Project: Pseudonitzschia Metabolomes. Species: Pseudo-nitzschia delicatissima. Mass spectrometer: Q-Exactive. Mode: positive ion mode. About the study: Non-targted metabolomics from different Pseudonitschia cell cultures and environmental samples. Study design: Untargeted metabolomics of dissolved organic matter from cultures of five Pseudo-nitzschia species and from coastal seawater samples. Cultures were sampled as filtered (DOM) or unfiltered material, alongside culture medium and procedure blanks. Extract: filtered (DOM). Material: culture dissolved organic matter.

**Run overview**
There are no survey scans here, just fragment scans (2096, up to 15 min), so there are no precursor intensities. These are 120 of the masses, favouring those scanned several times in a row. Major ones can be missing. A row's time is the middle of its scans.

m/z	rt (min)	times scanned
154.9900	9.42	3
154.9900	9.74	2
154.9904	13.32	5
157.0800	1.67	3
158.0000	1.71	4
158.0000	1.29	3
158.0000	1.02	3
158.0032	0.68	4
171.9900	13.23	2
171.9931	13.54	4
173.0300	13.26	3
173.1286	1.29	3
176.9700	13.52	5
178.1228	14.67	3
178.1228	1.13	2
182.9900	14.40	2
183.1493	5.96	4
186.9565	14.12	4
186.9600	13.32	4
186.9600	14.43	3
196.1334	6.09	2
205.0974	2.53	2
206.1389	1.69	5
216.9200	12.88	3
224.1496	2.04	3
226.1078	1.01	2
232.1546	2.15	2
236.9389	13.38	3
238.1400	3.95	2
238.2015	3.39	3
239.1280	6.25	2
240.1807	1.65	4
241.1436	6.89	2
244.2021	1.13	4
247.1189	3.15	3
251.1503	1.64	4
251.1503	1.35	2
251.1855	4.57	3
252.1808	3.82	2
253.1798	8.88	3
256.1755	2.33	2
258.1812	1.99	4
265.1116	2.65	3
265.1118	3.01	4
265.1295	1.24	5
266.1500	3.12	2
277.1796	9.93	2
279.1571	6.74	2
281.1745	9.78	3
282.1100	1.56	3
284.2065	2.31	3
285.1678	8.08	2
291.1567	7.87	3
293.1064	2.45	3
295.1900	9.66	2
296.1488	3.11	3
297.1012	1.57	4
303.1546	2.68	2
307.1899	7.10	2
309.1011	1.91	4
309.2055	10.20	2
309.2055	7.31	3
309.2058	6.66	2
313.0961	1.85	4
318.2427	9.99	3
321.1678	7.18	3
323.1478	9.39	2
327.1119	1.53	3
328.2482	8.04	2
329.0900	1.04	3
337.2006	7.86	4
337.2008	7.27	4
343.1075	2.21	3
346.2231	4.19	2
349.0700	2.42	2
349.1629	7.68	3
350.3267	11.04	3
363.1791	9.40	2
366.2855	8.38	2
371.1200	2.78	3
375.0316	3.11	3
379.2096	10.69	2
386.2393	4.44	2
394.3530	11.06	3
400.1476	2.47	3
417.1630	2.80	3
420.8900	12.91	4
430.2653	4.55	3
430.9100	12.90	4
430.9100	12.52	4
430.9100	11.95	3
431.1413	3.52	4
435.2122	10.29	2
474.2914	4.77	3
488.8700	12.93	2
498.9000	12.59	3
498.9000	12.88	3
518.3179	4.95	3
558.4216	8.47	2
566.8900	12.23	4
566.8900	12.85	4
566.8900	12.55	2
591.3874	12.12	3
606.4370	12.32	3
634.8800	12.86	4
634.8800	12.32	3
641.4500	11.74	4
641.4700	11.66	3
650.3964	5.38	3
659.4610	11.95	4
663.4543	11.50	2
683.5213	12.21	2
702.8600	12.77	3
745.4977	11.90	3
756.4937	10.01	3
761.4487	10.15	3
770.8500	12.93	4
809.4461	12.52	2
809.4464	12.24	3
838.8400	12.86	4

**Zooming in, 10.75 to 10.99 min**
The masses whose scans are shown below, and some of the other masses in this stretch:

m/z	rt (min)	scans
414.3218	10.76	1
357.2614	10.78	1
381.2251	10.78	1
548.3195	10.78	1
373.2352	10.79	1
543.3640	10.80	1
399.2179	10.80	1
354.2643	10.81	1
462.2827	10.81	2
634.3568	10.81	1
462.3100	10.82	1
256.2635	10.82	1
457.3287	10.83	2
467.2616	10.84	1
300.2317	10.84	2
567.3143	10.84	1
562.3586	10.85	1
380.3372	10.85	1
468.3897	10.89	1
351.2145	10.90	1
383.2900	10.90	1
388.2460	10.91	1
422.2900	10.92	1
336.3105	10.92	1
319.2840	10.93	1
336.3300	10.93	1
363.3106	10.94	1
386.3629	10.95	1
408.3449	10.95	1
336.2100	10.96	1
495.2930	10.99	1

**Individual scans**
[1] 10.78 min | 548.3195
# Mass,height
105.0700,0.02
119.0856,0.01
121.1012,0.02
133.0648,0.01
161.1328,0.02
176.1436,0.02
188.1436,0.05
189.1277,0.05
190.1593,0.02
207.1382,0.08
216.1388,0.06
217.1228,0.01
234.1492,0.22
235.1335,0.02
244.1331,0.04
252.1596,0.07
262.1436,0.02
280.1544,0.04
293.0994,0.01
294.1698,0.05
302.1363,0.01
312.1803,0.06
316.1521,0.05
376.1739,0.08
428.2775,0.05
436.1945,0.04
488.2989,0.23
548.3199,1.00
Ion C28H47NNaO8+, likely [M+Na]+ of C28H47NO8; structure open. Confidence 0.96.
Annotated peaks: m/z 105.0700 C8H9+; m/z 119.0856 C9H11+; m/z 121.1012 C9H13+; m/z 133.0648 C9H9O+; m/z 161.1328 C12H17+; m/z 176.1436 C12H18N+; m/z 188.1436 C13H18N+; m/z 189.1277 C13H17O+; m/z 190.1593 C13H20N+; m/z 207.1382 C13H19O2+; m/z 216.1388 C14H18NO+; m/z 217.1228 C14H17O2+; m/z 234.1492 C14H20NO2+; m/z 235.1335 C14H19O3+; m/z 244.1331 C15H18NO2+; m/z 252.1596 C14H22NO3+; m/z 262.1436 C15H20NO3+; m/z 280.1544 C15H22NO4+; m/z 293.0994 C13H18NaO6+; m/z 294.1698 C16H24NO4+; m/z 302.1363 C15H21NNaO4+; m/z 312.1803 C16H26NO5+; m/z 316.1521 C16H23NNaO4+; m/z 376.1739 C18H27NNaO6+; m/z 428.2775 C24H39NNaO4+; m/z 436.1945 C20H31NNaO8+; m/z 488.2989 C26H43NNaO6+ (C2H4O2 lost); m/z 548.3199 precursor

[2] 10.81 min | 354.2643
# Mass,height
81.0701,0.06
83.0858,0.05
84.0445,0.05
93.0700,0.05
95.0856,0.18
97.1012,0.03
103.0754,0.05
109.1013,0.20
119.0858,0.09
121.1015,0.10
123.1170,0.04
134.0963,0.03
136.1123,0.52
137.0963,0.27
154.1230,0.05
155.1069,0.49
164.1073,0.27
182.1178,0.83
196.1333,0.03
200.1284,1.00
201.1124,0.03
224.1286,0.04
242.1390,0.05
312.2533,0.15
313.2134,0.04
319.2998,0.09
Ion C20H36NO4+, likely [M+H]+ of C20H35NO4; structure open. Confidence 0.87.
Annotated peaks: m/z 81.0701 C6H9+; m/z 83.0858 C6H11+; m/z 84.0445 C4H6NO+; m/z 93.0700 C7H9+; m/z 95.0856 C7H11+; m/z 103.0754 C5H11O2+; m/z 109.1013 C8H13+; m/z 119.0858 C9H11+; m/z 121.1015 C9H13+; m/z 136.1123 C9H14N+; m/z 137.0963 C9H13O+; m/z 154.1230 C9H16NO+; m/z 155.1069 C9H15O2+; m/z 164.1073 C10H14NO+; m/z 182.1178 C10H16NO2+; m/z 200.1284 C10H18NO3+; m/z 224.1286 C12H18NO3+; m/z 242.1390 C12H20NO4+; m/z 312.2533 C18H34NO3+ (C2H2O lost)

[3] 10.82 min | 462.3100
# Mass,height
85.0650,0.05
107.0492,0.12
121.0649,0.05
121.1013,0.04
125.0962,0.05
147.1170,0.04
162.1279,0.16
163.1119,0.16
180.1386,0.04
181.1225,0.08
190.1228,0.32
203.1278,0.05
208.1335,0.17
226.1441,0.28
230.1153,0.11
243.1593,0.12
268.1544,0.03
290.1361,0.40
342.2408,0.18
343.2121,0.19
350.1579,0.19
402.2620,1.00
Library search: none. No formula scored well. By mass alone: 163.1119 C11H15O+, 162.1279 C11H16N+, 125.0962 C8H13O+, 107.0492 C7H7O+.

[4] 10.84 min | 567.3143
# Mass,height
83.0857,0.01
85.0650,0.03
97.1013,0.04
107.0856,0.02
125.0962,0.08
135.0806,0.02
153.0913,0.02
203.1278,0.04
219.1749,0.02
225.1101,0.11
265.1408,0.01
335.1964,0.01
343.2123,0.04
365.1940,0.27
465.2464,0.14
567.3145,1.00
Ion C28H48NaO10+, likely [M+Na]+ of C28H48O10; structure open. This ion alone may not settle the call. Confidence 0.93.
Annotated peaks: m/z 83.0857 C6H11+; m/z 85.0650 C5H9O+; m/z 97.1013 C7H13+; m/z 107.0856 C8H11+; m/z 125.0962 C8H13O+; m/z 135.0806 C9H11O+; m/z 153.0913 C9H13O2+; m/z 203.1278 C10H19O4+; m/z 219.1749 C15H23O+; m/z 225.1101 C10H18NaO4+; m/z 265.1408 C13H22NaO4+; m/z 343.2123 C18H31O6+; m/z 365.1940 C18H30NaO6+; m/z 465.2464 C23H38NaO8+; m/z 567.3145 precursor

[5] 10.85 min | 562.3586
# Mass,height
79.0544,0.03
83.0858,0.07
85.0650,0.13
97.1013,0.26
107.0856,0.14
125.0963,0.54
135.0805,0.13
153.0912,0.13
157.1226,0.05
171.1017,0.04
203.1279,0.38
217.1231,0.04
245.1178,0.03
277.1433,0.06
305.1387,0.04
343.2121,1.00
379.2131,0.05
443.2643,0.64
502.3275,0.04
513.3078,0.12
Elutes with scan 4, and the two masses fit one molecule, C28H48O10, as [M+Na]+ there and [M+NH4]+ here. So this ion is probably C28H52NO10+.
Annotated peaks: m/z 83.0858 C6H11+; m/z 85.0650 C5H9O+; m/z 97.1013 C7H13+; m/z 107.0856 C8H11+; m/z 125.0963 C8H13O+; m/z 135.0805 C9H11O+; m/z 153.0912 C9H13O2+; m/z 157.1226 C9H17O2+; m/z 203.1279 C10H19O4+; m/z 217.1231 C14H17O2+; m/z 277.1433 C16H21O4+; m/z 343.2121 C18H31O6+; m/z 443.2643 C23H39O8+; m/z 513.3078 C27H45O9+

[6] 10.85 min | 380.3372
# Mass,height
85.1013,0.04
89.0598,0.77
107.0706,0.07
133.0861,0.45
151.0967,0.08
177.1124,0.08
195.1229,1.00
Tentatively 3,6,9,12-Tetraoxatetracosan-1-ol, CCCCCCCCCCCCOCCOCCOCCOCCO or a related isomer (C20H42O5, [M+NH4]+). Confidence 0.69. Likely class: Organooxygen compounds.
Annotated peaks: m/z 85.1013 C6H13+; m/z 107.0706 C4H11O3+; m/z 151.0967 C6H15O4+; m/z 195.1229 C8H19O5+

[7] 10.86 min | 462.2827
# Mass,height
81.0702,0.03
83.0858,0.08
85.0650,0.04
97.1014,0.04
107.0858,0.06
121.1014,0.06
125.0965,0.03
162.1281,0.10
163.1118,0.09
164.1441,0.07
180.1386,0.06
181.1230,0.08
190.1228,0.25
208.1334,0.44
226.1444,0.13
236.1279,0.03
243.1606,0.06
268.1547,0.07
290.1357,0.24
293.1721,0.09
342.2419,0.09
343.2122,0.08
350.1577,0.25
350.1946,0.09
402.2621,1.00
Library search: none. Tentative formulas, best first: C24H41NNaO6+, score 0.17. Losses from the precursor: C2H4O2 to 402.2621. By mass alone: 164.1441 C11H18N+, 163.1118 C11H15O+, 162.1281 C11H16N+, 121.1014 C9H13+, 107.0858 C8H11+, 83.0858 C6H11+.

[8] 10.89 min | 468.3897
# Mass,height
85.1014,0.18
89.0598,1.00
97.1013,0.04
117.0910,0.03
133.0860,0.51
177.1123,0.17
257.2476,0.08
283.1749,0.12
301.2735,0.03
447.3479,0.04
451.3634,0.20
Ion C24H54NO7+, likely [M+NH4]+ of C24H50O7; structure open. Confidence 0.82.
Annotated peaks: m/z 85.1014 C6H13+; m/z 257.2476 C16H33O2+; m/z 283.1749 C12H27O7+; m/z 451.3634 C24H51O7+ (NH3 lost)
Possible structures for C24H50O7 [M+NH4]+ (probability): Hexaethylene glycol monododecyl ether, CCCCCCCCCCCCOCCOCCOCCOCCOCCOCCO 38%; CCCCCCCCCCC(C)OCCOCCOCCOCCOCCOCCO (in silico) 5%; other 57%

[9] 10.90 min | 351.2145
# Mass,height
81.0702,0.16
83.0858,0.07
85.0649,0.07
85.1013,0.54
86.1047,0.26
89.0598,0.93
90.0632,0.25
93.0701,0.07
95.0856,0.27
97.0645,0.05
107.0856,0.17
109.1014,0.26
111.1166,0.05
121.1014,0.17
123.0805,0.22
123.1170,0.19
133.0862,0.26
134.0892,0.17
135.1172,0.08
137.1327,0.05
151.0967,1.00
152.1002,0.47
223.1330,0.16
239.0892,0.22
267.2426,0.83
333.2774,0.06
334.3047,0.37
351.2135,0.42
Best ion formula, uncertain: C18H32NaO5+. This ion alone may not settle the call. Confidence 0.73.
Annotated peaks: m/z 81.0702 C6H9+; m/z 83.0858 C6H11+; m/z 85.0649 C5H9O+; m/z 85.1013 C6H13+; m/z 93.0701 C7H9+; m/z 95.0856 C7H11+; m/z 97.0645 C6H9O+; m/z 107.0856 C8H11+; m/z 109.1014 C8H13+; m/z 111.1166 C8H15+; m/z 121.1014 C9H13+; m/z 123.0805 C8H11O+; m/z 123.1170 C9H15+; m/z 135.1172 C10H15+; m/z 137.1327 C10H17+; m/z 151.0967 C6H15O4+; m/z 223.1330 C13H19O3+; m/z 239.0892 C10H16NaO5+; m/z 351.2135 precursor

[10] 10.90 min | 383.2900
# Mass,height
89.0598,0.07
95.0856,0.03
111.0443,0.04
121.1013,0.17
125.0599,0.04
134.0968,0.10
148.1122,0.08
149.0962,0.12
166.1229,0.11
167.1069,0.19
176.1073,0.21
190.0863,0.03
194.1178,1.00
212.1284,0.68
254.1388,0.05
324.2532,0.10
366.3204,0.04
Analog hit: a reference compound | CC(=O)OCCc1ccc(OCC(O)CNC(C)(C)C)cc1 | [M+NH4]+ | delta +56.0626 | +C4H8. So [M+NH4]+ of C21H35NO4. The link is tentative.
Annotated peaks: m/z 95.0856 C7H11+; m/z 111.0443 C6H7O2+; m/z 121.1013 C9H13+; m/z 125.0599 C7H9O2+; m/z 134.0968 C9H12N+; m/z 148.1122 C10H14N+; m/z 149.0962 C10H13O+; m/z 166.1229 C10H16NO+; m/z 167.1069 C10H15O2+; m/z 176.1073 C11H14NO+; m/z 194.1178 C11H16NO2+; m/z 212.1284 C11H18NO3+; m/z 324.2532 C19H34NO3+ (C2H5NO lost)

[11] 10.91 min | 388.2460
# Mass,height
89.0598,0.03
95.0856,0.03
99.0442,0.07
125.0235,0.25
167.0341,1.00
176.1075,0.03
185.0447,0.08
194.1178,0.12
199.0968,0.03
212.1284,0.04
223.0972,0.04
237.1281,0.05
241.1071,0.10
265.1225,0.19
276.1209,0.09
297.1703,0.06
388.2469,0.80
Appears at about the same time as scan 10, and together they fit one molecule, C21H35NO4, as [M+NH4]+ there and [M+Na]+ here. The ion is then C21H35NNaO4+.
Annotated peaks: m/z 99.0442 C5H7O2+; m/z 125.0235 C6H5O3+; m/z 167.0341 C8H7O4+; m/z 194.1178 C11H16NO2+; m/z 212.1284 C11H18NO3+; m/z 223.0972 C12H15O4+; m/z 276.1209 C13H19NNaO4+; m/z 388.2469 precursor

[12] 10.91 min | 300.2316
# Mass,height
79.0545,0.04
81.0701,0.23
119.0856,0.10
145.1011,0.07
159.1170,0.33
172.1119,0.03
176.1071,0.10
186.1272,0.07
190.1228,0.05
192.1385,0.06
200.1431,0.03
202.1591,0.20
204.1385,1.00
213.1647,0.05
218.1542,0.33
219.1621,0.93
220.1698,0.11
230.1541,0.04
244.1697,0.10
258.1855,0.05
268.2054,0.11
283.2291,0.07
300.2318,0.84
Level 4: C20H30NO+.
Annotated peaks: m/z 81.0701 C6H9+; m/z 119.0856 C9H11+; m/z 145.1011 C11H13+; m/z 159.1170 C12H15+; m/z 176.1071 C11H14NO+; m/z 186.1272 C13H16N+; m/z 190.1228 C12H16NO+; m/z 192.1385 C12H18NO+; m/z 202.1591 C14H20N+ (C6H10O lost); m/z 204.1385 C13H18NO+ (C7H12 lost); m/z 213.1647 C16H21+ (C4H9NO lost); m/z 218.1542 C14H20NO+ (C6H10 lost); m/z 219.1621 C14H21NO+•; m/z 220.1698 C14H22NO+ (C6H8 lost); m/z 244.1697 C16H22NO+ (C4H8 lost); m/z 258.1855 C17H24NO+ (C3H6 lost); m/z 268.2054 C19H26N+ (CH4O lost); m/z 300.2318 precursor

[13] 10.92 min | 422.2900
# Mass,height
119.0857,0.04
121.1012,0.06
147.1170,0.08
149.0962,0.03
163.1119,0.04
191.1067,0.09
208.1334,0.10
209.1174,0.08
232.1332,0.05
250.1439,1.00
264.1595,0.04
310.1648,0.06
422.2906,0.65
Best ion formula, uncertain: C24H40NO5+. A better scan would help confirm this. Confidence 0.71.
Annotated peaks: m/z 119.0857 C9H11+; m/z 121.1012 C9H13+; m/z 147.1170 C11H15+; m/z 163.1119 C11H15O+; m/z 191.1067 C12H15O2+; m/z 208.1334 C12H18NO2+; m/z 209.1174 C12H17O3+; m/z 232.1332 C14H18NO2+; m/z 250.1439 C14H20NO3+; m/z 310.1648 C16H24NO5+; m/z 422.2906 precursor

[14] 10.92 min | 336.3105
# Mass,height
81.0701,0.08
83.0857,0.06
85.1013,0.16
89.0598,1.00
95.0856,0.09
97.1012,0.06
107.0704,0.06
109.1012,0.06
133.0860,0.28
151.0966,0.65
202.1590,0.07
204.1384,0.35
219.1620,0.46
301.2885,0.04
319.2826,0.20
Tentatively Triethylene Glycol Monododecyl Ether, CCCCCCCCCCCCOCCOCCOCCO or a related isomer (C18H38O4, [M+NH4]+). Confidence 0.69. Likely class: Organooxygen compounds.
Annotated peaks: m/z 81.0701 C6H9+; m/z 83.0857 C6H11+; m/z 85.1013 C6H13+; m/z 95.0856 C7H11+; m/z 97.1012 C7H13+; m/z 107.0704 C4H11O3+; m/z 109.1012 C8H13+; m/z 151.0966 C6H15O4+

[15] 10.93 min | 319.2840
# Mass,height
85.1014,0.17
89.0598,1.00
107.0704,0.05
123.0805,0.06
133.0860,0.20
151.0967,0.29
Elutes with scan 14, and the two masses fit one molecule, C18H38O4, as [M+NH4]+ there and [M+H]+ here. C18H38O4, [M+H]+: Triethylene Glycol Monododecyl Ether or an isomer (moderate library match). C(CCCC)CCCCCCCOCCOCCOCCO Branching and double-bond position are not determined by this spectrum.
Annotated peaks: m/z 85.1014 C6H13+; m/z 107.0704 C4H11O3+; m/z 151.0967 C6H15O4+

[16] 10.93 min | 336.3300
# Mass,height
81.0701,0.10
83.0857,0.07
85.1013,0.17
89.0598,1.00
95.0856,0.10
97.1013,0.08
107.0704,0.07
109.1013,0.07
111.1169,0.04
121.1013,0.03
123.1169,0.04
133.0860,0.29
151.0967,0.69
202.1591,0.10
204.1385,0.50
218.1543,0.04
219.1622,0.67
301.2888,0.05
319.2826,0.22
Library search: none. No formula scored well. By mass alone: 133.0860 C6H13O3+, 109.1013 C8H13+, 107.0704 C4H11O3+, 97.1013 C7H13+, 95.0856 C7H11+, 89.0598 C4H9O2+, 85.1013 C6H13+, 83.0857 C6H11+, 81.0701 C6H9+.

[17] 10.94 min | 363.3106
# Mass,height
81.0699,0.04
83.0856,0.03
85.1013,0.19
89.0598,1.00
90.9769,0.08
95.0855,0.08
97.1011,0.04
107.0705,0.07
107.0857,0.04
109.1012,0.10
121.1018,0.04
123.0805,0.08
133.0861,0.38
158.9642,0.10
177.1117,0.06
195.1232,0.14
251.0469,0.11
Tentatively 3,6,9,12-Tetraoxatetracosan-1-ol, CCCCCCCCCCCCOCCOCCOCCOCCO or a related isomer (C20H42O5, [M+H]+). Confidence 0.57.
Annotated peaks: m/z 85.1013 C6H13+; m/z 95.0855 C7H11+; m/z 107.0705 C4H11O3+; m/z 109.1012 C8H13+; m/z 123.0805 C8H11O+; m/z 195.1232 C8H19O5+
Possible structures for C20H42O5 [M+H]+ (probability): 3,6,9,12-Tetraoxatetracosan-1-ol, CCCCCCCCCCCCOCCOCCOCCOCCO 30%; 2-[2-[2-[2-(3-methylundecoxy)ethoxy]ethoxy]ethoxy]ethanol, CCCCCCCCC(C)CCOCCOCCOCCOCCO 3%; other 67%

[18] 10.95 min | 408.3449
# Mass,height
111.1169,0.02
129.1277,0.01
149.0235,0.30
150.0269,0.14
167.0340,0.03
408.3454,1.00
Composition C23H47NNaO3+; not identified further. This ion alone may not settle the call.

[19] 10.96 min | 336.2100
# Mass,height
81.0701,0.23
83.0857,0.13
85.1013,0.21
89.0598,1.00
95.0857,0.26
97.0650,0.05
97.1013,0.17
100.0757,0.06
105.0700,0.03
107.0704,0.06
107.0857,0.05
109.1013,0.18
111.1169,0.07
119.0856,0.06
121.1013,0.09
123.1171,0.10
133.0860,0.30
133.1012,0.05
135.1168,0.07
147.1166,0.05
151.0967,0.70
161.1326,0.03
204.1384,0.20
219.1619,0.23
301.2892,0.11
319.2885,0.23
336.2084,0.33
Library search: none. No formula scored well. By mass alone: 151.0967 C6H15O4+, 147.1166 C11H15+, 135.1168 C10H15+, 133.1012 C10H13+, 133.0860 C6H13O3+, 123.1171 C9H15+, 121.1013 C9H13+, 119.0856 C9H11+, 111.1169 C8H15+, 109.1013 C8H13+, 107.0857 C8H11+, 107.0704 C4H11O3+, 100.0757 C5H10NO+, 97.1013 C7H13+, 97.0650 C6H9O+, 95.0857 C7H11+, 89.0598 C4H9O2+, 85.1013 C6H13+, 83.0857 C6H11+, 81.0701 C6H9+.

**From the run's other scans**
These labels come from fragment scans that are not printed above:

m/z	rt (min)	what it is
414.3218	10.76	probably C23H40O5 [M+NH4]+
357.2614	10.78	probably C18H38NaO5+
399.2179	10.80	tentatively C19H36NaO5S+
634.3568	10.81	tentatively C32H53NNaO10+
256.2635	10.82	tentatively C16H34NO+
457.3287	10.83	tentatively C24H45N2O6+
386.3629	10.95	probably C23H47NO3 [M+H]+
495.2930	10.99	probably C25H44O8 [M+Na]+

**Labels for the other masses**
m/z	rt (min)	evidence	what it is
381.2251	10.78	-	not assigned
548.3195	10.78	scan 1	probably C28H47NO8 [M+Na]+
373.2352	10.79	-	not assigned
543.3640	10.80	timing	probably [M+NH4]+ of the molecule that gives 548.3195 (C28H47NO8)
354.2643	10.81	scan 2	probably C20H35NO4 [M+H]+
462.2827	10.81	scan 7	not assigned
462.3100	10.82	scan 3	not assigned
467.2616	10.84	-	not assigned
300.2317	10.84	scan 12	C20H30NO+
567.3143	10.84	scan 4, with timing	probably [M+Na]+ of the molecule that gives 562.3586 (C28H48O10)
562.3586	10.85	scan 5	probably C28H48O10 [M+NH4]+
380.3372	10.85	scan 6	tentatively 3,6,9,12-Tetraoxatetracosan-1-ol or an isomer, C20H42O5 [M+NH4]+, usually a lab contaminant
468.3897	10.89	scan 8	probably C24H50O7 [M+NH4]+
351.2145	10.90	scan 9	tentatively C18H32NaO5+
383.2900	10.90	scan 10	probably C21H35NO4 [M+NH4]+
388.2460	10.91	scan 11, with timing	probably [M+Na]+ of the molecule that gives 383.2900 (C21H35NO4)
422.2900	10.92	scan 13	tentatively C24H40NO5+
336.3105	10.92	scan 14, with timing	probably [M+NH4]+ of the molecule that gives 319.2840 (tentatively Triethylene Glycol Monododecyl Ether or an isomer), usually a lab contaminant
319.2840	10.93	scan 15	tentatively Triethylene Glycol Monododecyl Ether or an isomer, C18H38O4 [M+H]+, usually a lab contaminant
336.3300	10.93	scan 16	not assigned
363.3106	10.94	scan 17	tentatively 3,6,9,12-Tetraoxatetracosan-1-ol or an isomer, C20H42O5 [M+H]+, usually a lab contaminant
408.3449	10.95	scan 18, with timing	probably [M+Na]+ of the molecule that gives 386.3629 (C23H47NO3)
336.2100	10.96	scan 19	not assigned

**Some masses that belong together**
- At 10.78 min, 2 masses probably come from one molecule, C28H47NO8: 548.3195 [M+Na]+ and 543.3640 [M+NH4]+.
- At 10.85 min, 2 masses probably come from one molecule, C28H48O10: 562.3586 [M+NH4]+ and 567.3143 [M+Na]+.
- At 10.90 min, 2 masses probably come from one molecule, C21H35NO4: 383.2900 [M+NH4]+ and 388.2460 [M+Na]+.
- At 10.93 min, 2 masses probably come from one molecule, tentatively Triethylene Glycol Monododecyl Ether or an isomer (C18H38O4), usually a lab contaminant: 319.2840 [M+H]+ and 336.3105 [M+NH4]+.
- At 10.95 min, 2 masses probably come from one molecule, C23H47NO3: 386.3629 [M+H]+ and 408.3449 [M+Na]+.